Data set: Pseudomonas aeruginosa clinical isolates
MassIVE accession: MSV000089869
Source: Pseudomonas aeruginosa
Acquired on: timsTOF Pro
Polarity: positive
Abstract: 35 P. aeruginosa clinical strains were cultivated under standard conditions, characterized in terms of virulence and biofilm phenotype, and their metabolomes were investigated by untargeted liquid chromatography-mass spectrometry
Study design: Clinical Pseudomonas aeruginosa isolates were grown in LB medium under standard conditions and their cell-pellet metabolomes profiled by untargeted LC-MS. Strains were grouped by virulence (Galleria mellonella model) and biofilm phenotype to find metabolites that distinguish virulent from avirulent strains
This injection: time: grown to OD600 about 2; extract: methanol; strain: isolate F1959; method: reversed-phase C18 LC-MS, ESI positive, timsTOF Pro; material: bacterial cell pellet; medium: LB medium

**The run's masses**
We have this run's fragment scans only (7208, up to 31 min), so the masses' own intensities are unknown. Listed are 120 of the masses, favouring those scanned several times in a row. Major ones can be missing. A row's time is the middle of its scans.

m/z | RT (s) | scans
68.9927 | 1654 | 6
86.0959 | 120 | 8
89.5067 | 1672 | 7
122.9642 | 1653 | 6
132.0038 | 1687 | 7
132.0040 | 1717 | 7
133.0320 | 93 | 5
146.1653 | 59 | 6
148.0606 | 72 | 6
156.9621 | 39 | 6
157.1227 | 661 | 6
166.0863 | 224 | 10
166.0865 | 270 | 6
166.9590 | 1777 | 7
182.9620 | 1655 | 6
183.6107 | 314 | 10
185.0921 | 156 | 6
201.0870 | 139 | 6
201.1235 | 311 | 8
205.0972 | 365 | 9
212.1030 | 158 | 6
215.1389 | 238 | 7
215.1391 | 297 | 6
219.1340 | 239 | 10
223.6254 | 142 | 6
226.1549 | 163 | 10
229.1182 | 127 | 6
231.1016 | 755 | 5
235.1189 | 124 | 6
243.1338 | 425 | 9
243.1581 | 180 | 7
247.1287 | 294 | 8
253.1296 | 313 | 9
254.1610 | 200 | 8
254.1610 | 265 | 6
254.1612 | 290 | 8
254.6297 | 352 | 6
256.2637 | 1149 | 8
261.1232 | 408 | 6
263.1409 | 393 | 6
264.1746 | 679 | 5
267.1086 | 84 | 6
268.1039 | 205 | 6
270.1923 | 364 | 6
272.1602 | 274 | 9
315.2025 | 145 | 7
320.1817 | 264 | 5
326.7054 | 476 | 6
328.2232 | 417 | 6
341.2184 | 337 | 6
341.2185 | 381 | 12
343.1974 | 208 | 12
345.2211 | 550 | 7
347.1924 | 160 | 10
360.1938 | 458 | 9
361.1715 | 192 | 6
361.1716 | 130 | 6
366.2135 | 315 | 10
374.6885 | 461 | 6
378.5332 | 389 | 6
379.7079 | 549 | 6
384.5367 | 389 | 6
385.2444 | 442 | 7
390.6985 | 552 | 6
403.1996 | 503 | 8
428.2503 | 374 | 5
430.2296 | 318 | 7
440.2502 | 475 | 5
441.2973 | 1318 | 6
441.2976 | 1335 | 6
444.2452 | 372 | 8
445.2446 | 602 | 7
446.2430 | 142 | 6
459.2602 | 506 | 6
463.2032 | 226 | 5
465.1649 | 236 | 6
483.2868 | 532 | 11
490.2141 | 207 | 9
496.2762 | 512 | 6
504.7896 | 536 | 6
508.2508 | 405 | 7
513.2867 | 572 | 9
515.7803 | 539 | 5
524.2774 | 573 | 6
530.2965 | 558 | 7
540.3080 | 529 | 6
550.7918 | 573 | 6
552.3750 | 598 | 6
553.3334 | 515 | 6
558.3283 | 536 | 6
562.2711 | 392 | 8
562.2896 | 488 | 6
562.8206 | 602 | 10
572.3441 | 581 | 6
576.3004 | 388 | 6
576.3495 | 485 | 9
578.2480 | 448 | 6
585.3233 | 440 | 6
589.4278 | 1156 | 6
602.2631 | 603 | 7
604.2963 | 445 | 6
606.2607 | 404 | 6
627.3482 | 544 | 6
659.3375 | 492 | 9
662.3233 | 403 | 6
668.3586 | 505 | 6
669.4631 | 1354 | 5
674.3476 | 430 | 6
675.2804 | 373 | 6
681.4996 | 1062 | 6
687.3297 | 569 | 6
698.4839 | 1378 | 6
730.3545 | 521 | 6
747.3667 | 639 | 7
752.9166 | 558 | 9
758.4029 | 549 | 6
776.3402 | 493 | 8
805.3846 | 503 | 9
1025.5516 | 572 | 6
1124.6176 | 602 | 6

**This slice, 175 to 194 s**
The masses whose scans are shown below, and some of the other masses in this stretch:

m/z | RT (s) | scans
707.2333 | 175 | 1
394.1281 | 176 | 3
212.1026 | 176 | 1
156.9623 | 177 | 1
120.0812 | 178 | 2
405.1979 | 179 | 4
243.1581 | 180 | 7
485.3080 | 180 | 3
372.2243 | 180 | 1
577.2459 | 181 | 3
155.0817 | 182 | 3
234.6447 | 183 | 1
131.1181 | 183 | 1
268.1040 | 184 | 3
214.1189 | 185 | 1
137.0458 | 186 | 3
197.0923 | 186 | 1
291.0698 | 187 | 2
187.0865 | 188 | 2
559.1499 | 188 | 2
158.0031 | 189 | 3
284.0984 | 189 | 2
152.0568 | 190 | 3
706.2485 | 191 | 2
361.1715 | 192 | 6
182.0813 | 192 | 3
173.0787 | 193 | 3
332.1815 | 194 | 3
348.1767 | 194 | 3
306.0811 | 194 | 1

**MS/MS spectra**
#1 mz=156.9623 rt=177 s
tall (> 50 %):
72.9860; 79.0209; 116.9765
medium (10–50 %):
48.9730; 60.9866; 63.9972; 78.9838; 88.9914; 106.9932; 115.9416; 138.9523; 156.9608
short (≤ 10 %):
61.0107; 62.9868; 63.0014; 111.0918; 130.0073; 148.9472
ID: Mass differences fit H2O to 138.9523.

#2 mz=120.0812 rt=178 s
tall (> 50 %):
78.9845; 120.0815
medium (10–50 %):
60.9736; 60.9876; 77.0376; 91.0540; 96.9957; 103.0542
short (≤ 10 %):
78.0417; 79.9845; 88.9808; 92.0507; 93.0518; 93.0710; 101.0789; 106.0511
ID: Best ion formula, uncertain: C8H10N+. May be an in-source fragment. Much of the strong signal is not assigned to this ion.

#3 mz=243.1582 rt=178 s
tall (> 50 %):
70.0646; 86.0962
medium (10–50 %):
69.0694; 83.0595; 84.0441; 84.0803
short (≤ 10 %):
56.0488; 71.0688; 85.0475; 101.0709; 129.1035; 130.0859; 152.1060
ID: Fragments with one fitting formula: 86.0962 C5H12N+, 84.0803 C5H10N+, 70.0646 C4H8N+, 69.0694 C5H9+, 56.0488 C3H6N+.

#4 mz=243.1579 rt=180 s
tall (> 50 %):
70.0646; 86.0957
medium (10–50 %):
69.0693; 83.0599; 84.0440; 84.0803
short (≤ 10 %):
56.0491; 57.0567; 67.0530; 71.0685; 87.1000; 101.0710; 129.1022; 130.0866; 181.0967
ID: Fragments with one fitting formula: 84.0803 C5H10N+, 83.0599 C4H7N2+, 70.0646 C4H8N+, 69.0693 C5H9+, 56.0491 C3H6N+.

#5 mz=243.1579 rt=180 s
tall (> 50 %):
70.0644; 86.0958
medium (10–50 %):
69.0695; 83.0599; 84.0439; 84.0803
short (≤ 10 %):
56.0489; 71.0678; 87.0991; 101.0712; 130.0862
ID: Fragments with one fitting formula: 86.0958 C5H12N+, 84.0803 C5H10N+, 83.0599 C4H7N2+, 70.0644 C4H8N+, 69.0695 C5H9+.

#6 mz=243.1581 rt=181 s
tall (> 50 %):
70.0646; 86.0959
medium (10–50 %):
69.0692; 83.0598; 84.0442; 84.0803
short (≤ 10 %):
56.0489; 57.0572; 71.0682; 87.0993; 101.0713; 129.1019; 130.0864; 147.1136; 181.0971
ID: Fragments with one fitting formula: 86.0959 C5H12N+, 84.0803 C5H10N+, 83.0598 C4H7N2+, 70.0646 C4H8N+, 69.0692 C5H9+, 56.0489 C3H6N+.

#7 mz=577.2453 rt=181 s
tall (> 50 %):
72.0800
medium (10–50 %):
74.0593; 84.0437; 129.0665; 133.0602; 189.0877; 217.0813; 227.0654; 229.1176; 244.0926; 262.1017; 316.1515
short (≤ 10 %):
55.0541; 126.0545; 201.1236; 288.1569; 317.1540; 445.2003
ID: C22H37N6O12+; most likely C22H36N6O12 as [M+H]+. No structure assigned.
Structure candidates for C22H36N6O12 [M+H]+, most likely first:
CC(C)C(NC(=O)C(CC(=O)O)NC(=O)C(N)C(C)O)C(=O)NC(CCC(=O)O)C(=O)NC(CC(N)=O)C(=O)O (in silico) (0.10)
other (0.90)
Fragment ions:
55.0541 = C4H7+
72.0800 = C4H10N+
74.0593 = C3H8NO+
84.0437 = C4H6NO+
126.0545 = C6H8NO2+
129.0665 = C5H9N2O2+
133.0602 = C4H9N2O3+
201.1236 = C9H17N2O3+
217.0813 = C8H13N2O5+
229.1176 = C10H17N2O4+
244.0926 = C9H14N3O5+
262.1017 = C7H14N6O5+•
316.1515 = C13H22N3O6+

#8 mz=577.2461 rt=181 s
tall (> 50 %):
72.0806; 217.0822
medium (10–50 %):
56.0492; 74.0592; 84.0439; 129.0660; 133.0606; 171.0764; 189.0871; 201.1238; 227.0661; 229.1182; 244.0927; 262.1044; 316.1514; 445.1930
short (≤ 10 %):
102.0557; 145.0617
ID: C22H37N6O12+; most likely C22H36N6O12 as [M+H]+. No structure assigned.
Structure candidates for C22H36N6O12 [M+H]+, most likely first:
CC(C)C(NC(=O)C(CC(=O)O)NC(=O)C(N)C(C)O)C(=O)NC(CCC(=O)O)C(=O)NC(CC(N)=O)C(=O)O (in silico) (0.10)
other (0.90)
Fragment ions:
56.0492 = C3H6N+
72.0806 = C4H10N+
74.0592 = C3H8NO+
84.0439 = C4H6NO+
102.0557 = C4H8NO2+
129.0660 = C5H9N2O2+
133.0606 = C4H9N2O3+
145.0617 = C5H9N2O3+
171.0764 = C7H11N2O3+
189.0871 = C7H13N2O4+
201.1238 = C9H17N2O3+
217.0822 = C8H13N2O5+
227.0661 = C9H11N2O5+
229.1182 = C10H17N2O4+
244.0927 = C9H14N3O5+
262.1044 = C9H16N3O6+
316.1514 = C13H22N3O6+
445.1930 = C18H29N4O9+ (C4H8N2O3 lost)

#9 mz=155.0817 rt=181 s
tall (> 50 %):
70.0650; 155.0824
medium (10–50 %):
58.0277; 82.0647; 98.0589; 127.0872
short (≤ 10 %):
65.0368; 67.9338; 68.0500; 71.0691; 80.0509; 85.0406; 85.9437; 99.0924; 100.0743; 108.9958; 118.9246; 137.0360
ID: Likely Cyclo-prolylglycine, O=C1NCC(=O)N2CCCC12 or a close isomer (C7H10N2O2, [M+H]+). Likely class: Carboxylic acids and derivatives. A better scan would help confirm this.
Fragment ions:
68.0500 = C4H6N+ (C3H5NO2 lost)
70.0650 = C4H8N+ (C3H3NO2 lost)
82.0647 = C5H8N+ (C2H3NO2 lost)
85.0406 = C3H5N2O+ (C4H6O lost)
99.0924 = C5H11N2+ (C2O2 lost)
127.0872 = C6H11N2O+ (CO lost)
155.0824 = C7H11N2O2+ (precursor)

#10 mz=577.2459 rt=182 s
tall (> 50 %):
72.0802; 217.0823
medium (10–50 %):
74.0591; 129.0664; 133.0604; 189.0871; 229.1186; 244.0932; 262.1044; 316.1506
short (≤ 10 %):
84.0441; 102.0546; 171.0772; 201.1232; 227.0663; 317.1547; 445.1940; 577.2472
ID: C22H37N6O12+; most likely C22H36N6O12 as [M+H]+. No structure assigned.
Structure candidates for C22H36N6O12 [M+H]+, most likely first:
CC(C)C(NC(=O)C(CC(=O)O)NC(=O)C(N)C(C)O)C(=O)NC(CCC(=O)O)C(=O)NC(CC(N)=O)C(=O)O (in silico) (0.10)
other (0.90)
Fragment ions:
72.0802 = C4H10N+
84.0441 = C4H6NO+
102.0546 = C4H8NO2+
129.0664 = C5H9N2O2+
133.0604 = C4H9N2O3+
171.0772 = C7H11N2O3+
189.0871 = C7H13N2O4+
201.1232 = C9H17N2O3+
217.0823 = C8H13N2O5+
227.0663 = C9H11N2O5+
229.1186 = C10H17N2O4+
244.0932 = C9H14N3O5+
262.1044 = C9H16N3O6+
316.1506 = C13H22N3O6+
445.1940 = C18H29N4O9+ (C4H8N2O3 lost)
577.2472 = C22H37N6O12+ (precursor)

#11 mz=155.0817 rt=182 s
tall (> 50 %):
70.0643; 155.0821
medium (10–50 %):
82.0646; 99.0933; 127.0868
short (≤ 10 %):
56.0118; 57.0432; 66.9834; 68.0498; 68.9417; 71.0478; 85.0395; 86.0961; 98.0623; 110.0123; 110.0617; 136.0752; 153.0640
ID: Likely Cyclo-prolylglycine, O=C1NCC(=O)N2CCCC12 or a close isomer (C7H10N2O2, [M+H]+). Likely class: Carboxylic acids and derivatives. A better scan would help confirm this.
Fragment ions:
70.0643 = C4H8N+ (C3H3NO2 lost)
82.0646 = C5H8N+ (C2H3NO2 lost)
85.0395 = C3H5N2O+ (C4H6O lost)
127.0868 = C6H11N2O+ (CO lost)
155.0821 = C7H11N2O2+ (precursor)

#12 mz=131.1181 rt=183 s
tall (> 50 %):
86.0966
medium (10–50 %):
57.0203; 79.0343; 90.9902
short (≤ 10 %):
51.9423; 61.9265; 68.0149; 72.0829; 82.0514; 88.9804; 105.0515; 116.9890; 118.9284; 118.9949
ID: C6H15N2O+; most likely C6H14N2O as [M+H]+. No structure assigned.
Structure candidates for C6H14N2O [M+H]+, most likely first:
isoleucinamide, CCC(C)C(N)C(N)=O (0.14)
2-(ethylamino)butanamide, CCNC(CC)C(N)=O (0.12)
CC(C)CC(N)C(N)=O (0.11)
other (0.63)
Fragment ions:
86.0966 = C5H12N+ (CH3NO lost)

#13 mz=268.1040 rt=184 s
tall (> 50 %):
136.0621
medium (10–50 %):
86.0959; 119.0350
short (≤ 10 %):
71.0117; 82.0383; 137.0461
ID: [M+H]+ of C10H13N5O4; best candidate, uncertain: Adenosine, Nc1ncnc2c1ncn2C1OC(CO)C(O)C1O. Likely class: Purine nucleosides.
Structure candidates for C10H13N5O4 [M+H]+, most likely first:
Adenosine, Nc1ncnc2c1ncn2C1OC(CO)C(O)C1O (0.69)
other (0.31)
Fragment ions:
136.0621 = C5H6N5+ (C5H8O4 lost)
137.0461 = C5H5N4O+ (C5H9NO3 lost)

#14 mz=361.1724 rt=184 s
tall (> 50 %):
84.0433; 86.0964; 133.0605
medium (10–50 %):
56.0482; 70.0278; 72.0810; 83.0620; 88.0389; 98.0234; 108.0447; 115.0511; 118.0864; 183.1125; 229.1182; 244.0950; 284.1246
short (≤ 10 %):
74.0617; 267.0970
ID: [M+H]+ of C14H24N4O7; a weak lead is Asp-Gln-Val, CC(C)C(NC(=O)C(CCC(N)=O)NC(=O)C(N)CC(=O)O)C(=O)O or something close to it.
Fragment ions:
72.0810 = C4H10N+
86.0964 = C5H12N+
88.0389 = C3H6NO2+
98.0234 = C4H4NO2+
108.0447 = C6H6NO+
115.0511 = C4H7N2O2+
118.0864 = C5H12NO2+
133.0605 = C4H9N2O3+
183.1125 = C9H15N2O2+ (C5H10N2O5 lost)
229.1182 = C10H17N2O4+ (C4H8N2O3 lost)
267.0970 = C12H15N2O5+
284.1246 = C12H18N3O5+ (C2H7NO2 lost)

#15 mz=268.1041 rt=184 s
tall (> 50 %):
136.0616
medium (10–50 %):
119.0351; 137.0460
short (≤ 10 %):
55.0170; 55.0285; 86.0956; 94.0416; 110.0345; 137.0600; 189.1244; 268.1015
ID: [M+H]+ of C10H13N5O4; best candidate, uncertain: Adenosine, Nc1ncnc2c1ncn2C1OC(CO)C(O)C1O.
Structure candidates for C10H13N5O4 [M+H]+, most likely first:
Adenosine, Nc1ncnc2c1ncn2C1OC(CO)C(O)C1O (0.68)
other (0.32)
Fragment ions:
119.0351 = C5H3N4+ (C5H11NO4 lost)
136.0616 = C5H6N5+ (C5H8O4 lost)
137.0460 = C5H5N4O+ (C5H9NO3 lost)
268.1015 = C10H14N5O4+ (precursor)

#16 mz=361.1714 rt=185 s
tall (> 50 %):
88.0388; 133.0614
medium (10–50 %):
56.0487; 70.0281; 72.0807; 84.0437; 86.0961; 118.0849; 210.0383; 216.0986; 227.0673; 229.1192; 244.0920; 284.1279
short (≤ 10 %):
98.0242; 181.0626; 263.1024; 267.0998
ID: Likely Asp-Gln-Val, CC(C)C(NC(=O)C(CCC(N)=O)NC(=O)C(N)CC(=O)O)C(=O)O or a close isomer (C14H24N4O7, [M+H]+).
Fragment ions:
56.0487 = C3H6N+
70.0281 = C3H4NO+
72.0807 = C4H10N+
84.0437 = C4H6NO+
86.0961 = C5H12N+
88.0388 = C3H6NO2+
98.0242 = C4H4NO2+
133.0614 = C4H9N2O3+
216.0986 = C8H14N3O4+ (C6H11NO3 lost)
227.0673 = C9H11N2O5+ (C5H14N2O2 lost)
229.1192 = C10H17N2O4+ (C4H8N2O3 lost)
244.0920 = C9H14N3O5+ (C5H11NO2 lost)
263.1024 = C13H15N2O4+

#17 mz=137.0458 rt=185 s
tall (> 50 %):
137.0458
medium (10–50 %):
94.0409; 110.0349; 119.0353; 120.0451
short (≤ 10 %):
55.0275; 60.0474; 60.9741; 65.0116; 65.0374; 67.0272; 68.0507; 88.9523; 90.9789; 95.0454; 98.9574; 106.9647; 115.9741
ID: C5H5N4O+; most likely C5H4N4O as [M+H]+. No structure assigned.

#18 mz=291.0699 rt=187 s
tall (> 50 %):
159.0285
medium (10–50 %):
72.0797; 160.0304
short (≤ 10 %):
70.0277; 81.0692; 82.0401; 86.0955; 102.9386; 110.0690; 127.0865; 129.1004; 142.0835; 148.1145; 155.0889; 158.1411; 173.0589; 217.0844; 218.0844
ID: Best ion formula, uncertain: C10H12N4NaO5+. A better scan would help confirm this.
Structure candidates for C10H12N4O5 [M+Na]+, most likely first:
Inosine, O=c1nc[nH]c2c1ncn2C1OC(CO)C(O)C1O (0.18)
other (0.82)
Fragment ions:
81.0692 = C6H9+
82.0401 = C3H4N3+
127.0865 = C6H11N2O+ (C4HN2NaO4 lost)

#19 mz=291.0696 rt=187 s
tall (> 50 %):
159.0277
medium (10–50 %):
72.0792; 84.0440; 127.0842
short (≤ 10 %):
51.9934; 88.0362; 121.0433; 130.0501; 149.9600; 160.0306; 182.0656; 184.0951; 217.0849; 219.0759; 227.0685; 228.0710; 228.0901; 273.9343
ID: Best ion formula, uncertain: C10H12N4NaO5+. A better scan would help confirm this.
Structure candidates for C10H12N4O5 [M+Na]+, most likely first:
Inosine, O=c1nc[nH]c2c1ncn2C1OC(CO)C(O)C1O (0.18)
other (0.82)
Fragment ions:
84.0440 = C4H6NO+
130.0501 = C5H8NO3+ (C5H4N3NaO2 lost)
159.0277 = C5H4N4NaO+ (C5H8O4 lost)

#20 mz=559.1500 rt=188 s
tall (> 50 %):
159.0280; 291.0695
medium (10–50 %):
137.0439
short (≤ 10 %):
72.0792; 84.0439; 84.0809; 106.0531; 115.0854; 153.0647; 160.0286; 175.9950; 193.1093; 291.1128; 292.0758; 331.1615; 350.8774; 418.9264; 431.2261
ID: Ion formula C20H24N8NaO10+; adduct and structure open.
Fragment ions:
84.0809 = C5H10N+

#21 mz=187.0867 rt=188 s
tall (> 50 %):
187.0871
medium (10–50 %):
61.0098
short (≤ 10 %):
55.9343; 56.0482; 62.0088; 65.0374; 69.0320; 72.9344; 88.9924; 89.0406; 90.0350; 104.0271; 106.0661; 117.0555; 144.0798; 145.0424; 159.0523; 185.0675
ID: Best ion formula, uncertain: C11H11N2O+. A better scan would help confirm this.

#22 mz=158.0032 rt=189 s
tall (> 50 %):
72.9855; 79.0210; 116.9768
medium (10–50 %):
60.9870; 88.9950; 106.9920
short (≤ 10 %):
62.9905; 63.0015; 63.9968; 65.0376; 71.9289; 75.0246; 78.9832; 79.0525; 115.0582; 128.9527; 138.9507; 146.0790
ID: Likely inorganic or metal-containing ion.

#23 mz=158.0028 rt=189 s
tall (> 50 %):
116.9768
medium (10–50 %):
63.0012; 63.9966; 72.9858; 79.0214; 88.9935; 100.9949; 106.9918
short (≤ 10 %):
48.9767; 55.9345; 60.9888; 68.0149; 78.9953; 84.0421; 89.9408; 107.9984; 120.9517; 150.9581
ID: Likely inorganic or metal-containing ion.

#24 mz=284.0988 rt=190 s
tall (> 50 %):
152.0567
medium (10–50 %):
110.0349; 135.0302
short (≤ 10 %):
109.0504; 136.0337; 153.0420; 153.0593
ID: C10H14N5O5+; most likely C10H13N5O5 as [M+H]+. No structure assigned. Likely class: Purine nucleosides.
Structure candidates for C10H13N5O5 [M+H]+, most likely first:
Guanosine, Nc1nc2c(ncn2C2OC(CO)C(O)C2O)c(=O)[nH]1 (0.36)
other (0.64)
Fragment ions:
110.0349 = C4H4N3O+ (C6H10N2O4 lost)
135.0302 = C5H3N4O+ (C5H11NO4 lost)
152.0567 = C5H6N5O+ (C5H8O4 lost)

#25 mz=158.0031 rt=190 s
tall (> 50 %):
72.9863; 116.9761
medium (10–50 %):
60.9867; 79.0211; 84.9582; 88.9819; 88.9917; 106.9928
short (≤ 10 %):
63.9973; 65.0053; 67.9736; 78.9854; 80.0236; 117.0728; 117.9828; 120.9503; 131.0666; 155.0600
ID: Likely inorganic or metal-containing ion.

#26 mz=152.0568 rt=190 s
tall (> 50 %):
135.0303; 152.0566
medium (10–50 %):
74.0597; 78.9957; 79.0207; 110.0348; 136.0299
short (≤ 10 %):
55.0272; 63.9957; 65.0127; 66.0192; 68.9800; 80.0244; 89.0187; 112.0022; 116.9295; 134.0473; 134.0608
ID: Ion formula C5H6N5O+; adduct and structure open. A better scan would help confirm this.
Fragment ions:
65.0127 = C3HN2+ (C2H5N3O lost)
80.0244 = C3H2N3+ (C2H4N2O lost)
110.0348 = C4H4N3O+ (CH2N2 lost)
135.0303 = C5H3N4O+ (NH3 lost)
152.0566 = C5H6N5O+ (precursor)

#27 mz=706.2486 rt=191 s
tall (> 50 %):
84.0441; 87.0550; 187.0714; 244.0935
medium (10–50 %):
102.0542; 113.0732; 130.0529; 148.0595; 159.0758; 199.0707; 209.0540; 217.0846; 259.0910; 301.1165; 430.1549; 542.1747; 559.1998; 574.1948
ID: Fragments with one fitting formula: 159.0758 C6H11N2O3+, 102.0542 C4H8NO2+, 87.0550 C3H7N2O+, 84.0441 C4H6NO+. Candidate ion formulas, none certain: C36H35F3N5O7+, score 0.10.

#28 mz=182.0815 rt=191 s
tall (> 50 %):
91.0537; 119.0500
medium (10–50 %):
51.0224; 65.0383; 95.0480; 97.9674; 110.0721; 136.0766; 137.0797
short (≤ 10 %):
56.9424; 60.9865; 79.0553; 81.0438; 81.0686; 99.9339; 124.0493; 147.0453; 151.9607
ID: [M+H]+ of C9H11NO3; best candidate, uncertain: Tyrosine, NC(Cc1ccc(O)cc1)C(=O)O.
Structure candidates for C9H11NO3 [M+H]+, most likely first:
Tyrosine, NC(Cc1ccc(O)cc1)C(=O)O (0.50)
o-Tyrosine, NC(Cc1ccccc1O)C(=O)O (0.27)
other (0.23)
Fragment ions:
51.0224 = C4H3+ (C5H9NO3 lost)
65.0383 = C5H5+ (C4H7NO3 lost)
91.0537 = C7H7+ (C2H5NO3 lost)
119.0500 = C8H7O+ (CH5NO2 lost)
136.0766 = C8H10NO+ (CH2O2 lost)

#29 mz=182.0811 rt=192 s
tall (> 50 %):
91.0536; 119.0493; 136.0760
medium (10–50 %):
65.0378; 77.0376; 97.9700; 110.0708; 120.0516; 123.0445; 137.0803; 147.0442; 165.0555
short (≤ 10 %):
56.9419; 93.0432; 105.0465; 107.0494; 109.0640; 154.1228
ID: Likely Tyrosine, NC(Cc1ccc(O)cc1)C(=O)O or a close isomer (C9H11NO3, [M+H]+).
Structure candidates for C9H11NO3 [M+H]+, most likely first:
Tyrosine, NC(Cc1ccc(O)cc1)C(=O)O (0.44)
other (0.56)
Fragment ions:
65.0378 = C5H5+ (C4H7NO3 lost)
91.0536 = C7H7+ (C2H5NO3 lost)
107.0494 = C7H7O+ (C2H5NO2 lost)
109.0640 = C7H9O+ (C2H3NO2 lost)
119.0493 = C8H7O+ (CH5NO2 lost)
123.0445 = C7H7O2+ (C2H5NO lost)
136.0760 = C8H10NO+ (CH2O2 lost)
147.0442 = C9H7O2+ (H2O + NH3 lost)
165.0555 = C9H9O3+ (NH3 lost)

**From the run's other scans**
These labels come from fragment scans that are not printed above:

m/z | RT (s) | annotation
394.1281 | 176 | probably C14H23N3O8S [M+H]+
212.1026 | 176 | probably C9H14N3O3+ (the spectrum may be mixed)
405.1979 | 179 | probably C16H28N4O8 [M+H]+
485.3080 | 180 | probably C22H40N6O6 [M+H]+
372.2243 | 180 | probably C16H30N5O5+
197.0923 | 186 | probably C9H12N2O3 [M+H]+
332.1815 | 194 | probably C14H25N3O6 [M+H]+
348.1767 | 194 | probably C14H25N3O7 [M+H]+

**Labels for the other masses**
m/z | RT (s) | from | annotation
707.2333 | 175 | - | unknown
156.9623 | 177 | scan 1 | unknown
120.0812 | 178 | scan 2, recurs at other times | tentatively C8H10N+ (the spectrum may be mixed) (perhaps background, or a peak's tail)
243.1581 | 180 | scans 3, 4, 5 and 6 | unknown
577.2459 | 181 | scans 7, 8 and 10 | probably C22H36N6O12 [M+H]+
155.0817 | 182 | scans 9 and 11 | likely Cyclo-prolylglycine or an isomer, C7H10N2O2 [M+H]+
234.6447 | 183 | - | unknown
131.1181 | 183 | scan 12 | probably C6H14N2O [M+H]+
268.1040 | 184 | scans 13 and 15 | tentatively Adenosine, C10H13N5O4 [M+H]+
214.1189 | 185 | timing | probably [M+NH4]+ of the molecule that gives 197.0923 (C9H12N2O3)
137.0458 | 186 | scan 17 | probably C5H4N4O [M+H]+
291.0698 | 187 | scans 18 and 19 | tentatively C10H12N4NaO5+
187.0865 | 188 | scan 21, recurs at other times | tentatively C11H11N2O+ (perhaps background, or a peak's tail)
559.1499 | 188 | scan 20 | C20H24N8NaO10+
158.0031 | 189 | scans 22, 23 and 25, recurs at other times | probably an inorganic or metal-containing ion (perhaps background, or a peak's tail)
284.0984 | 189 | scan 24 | probably C10H13N5O5 [M+H]+
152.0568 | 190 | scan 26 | probably C5H6N5O+
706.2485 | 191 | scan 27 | unknown
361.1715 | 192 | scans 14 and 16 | likely Asp-Gln-Val or an isomer, C14H24N4O7 [M+H]+
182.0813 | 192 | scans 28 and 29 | likely Tyrosine or an isomer, C9H11NO3 [M+H]+
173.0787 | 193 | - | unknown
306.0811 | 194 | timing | probably [M+Na]+ of the molecule that gives 284.0984 (C10H13N5O5)

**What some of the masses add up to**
- At 186 s, 2 masses probably come from one molecule, C9H12N2O3: 197.0923 [M+H]+ and 214.1189 [M+NH4]+.
- At 189 s, 2 masses probably come from one molecule, C10H13N5O5: 284.0984 [M+H]+ and 306.0811 [M+Na]+.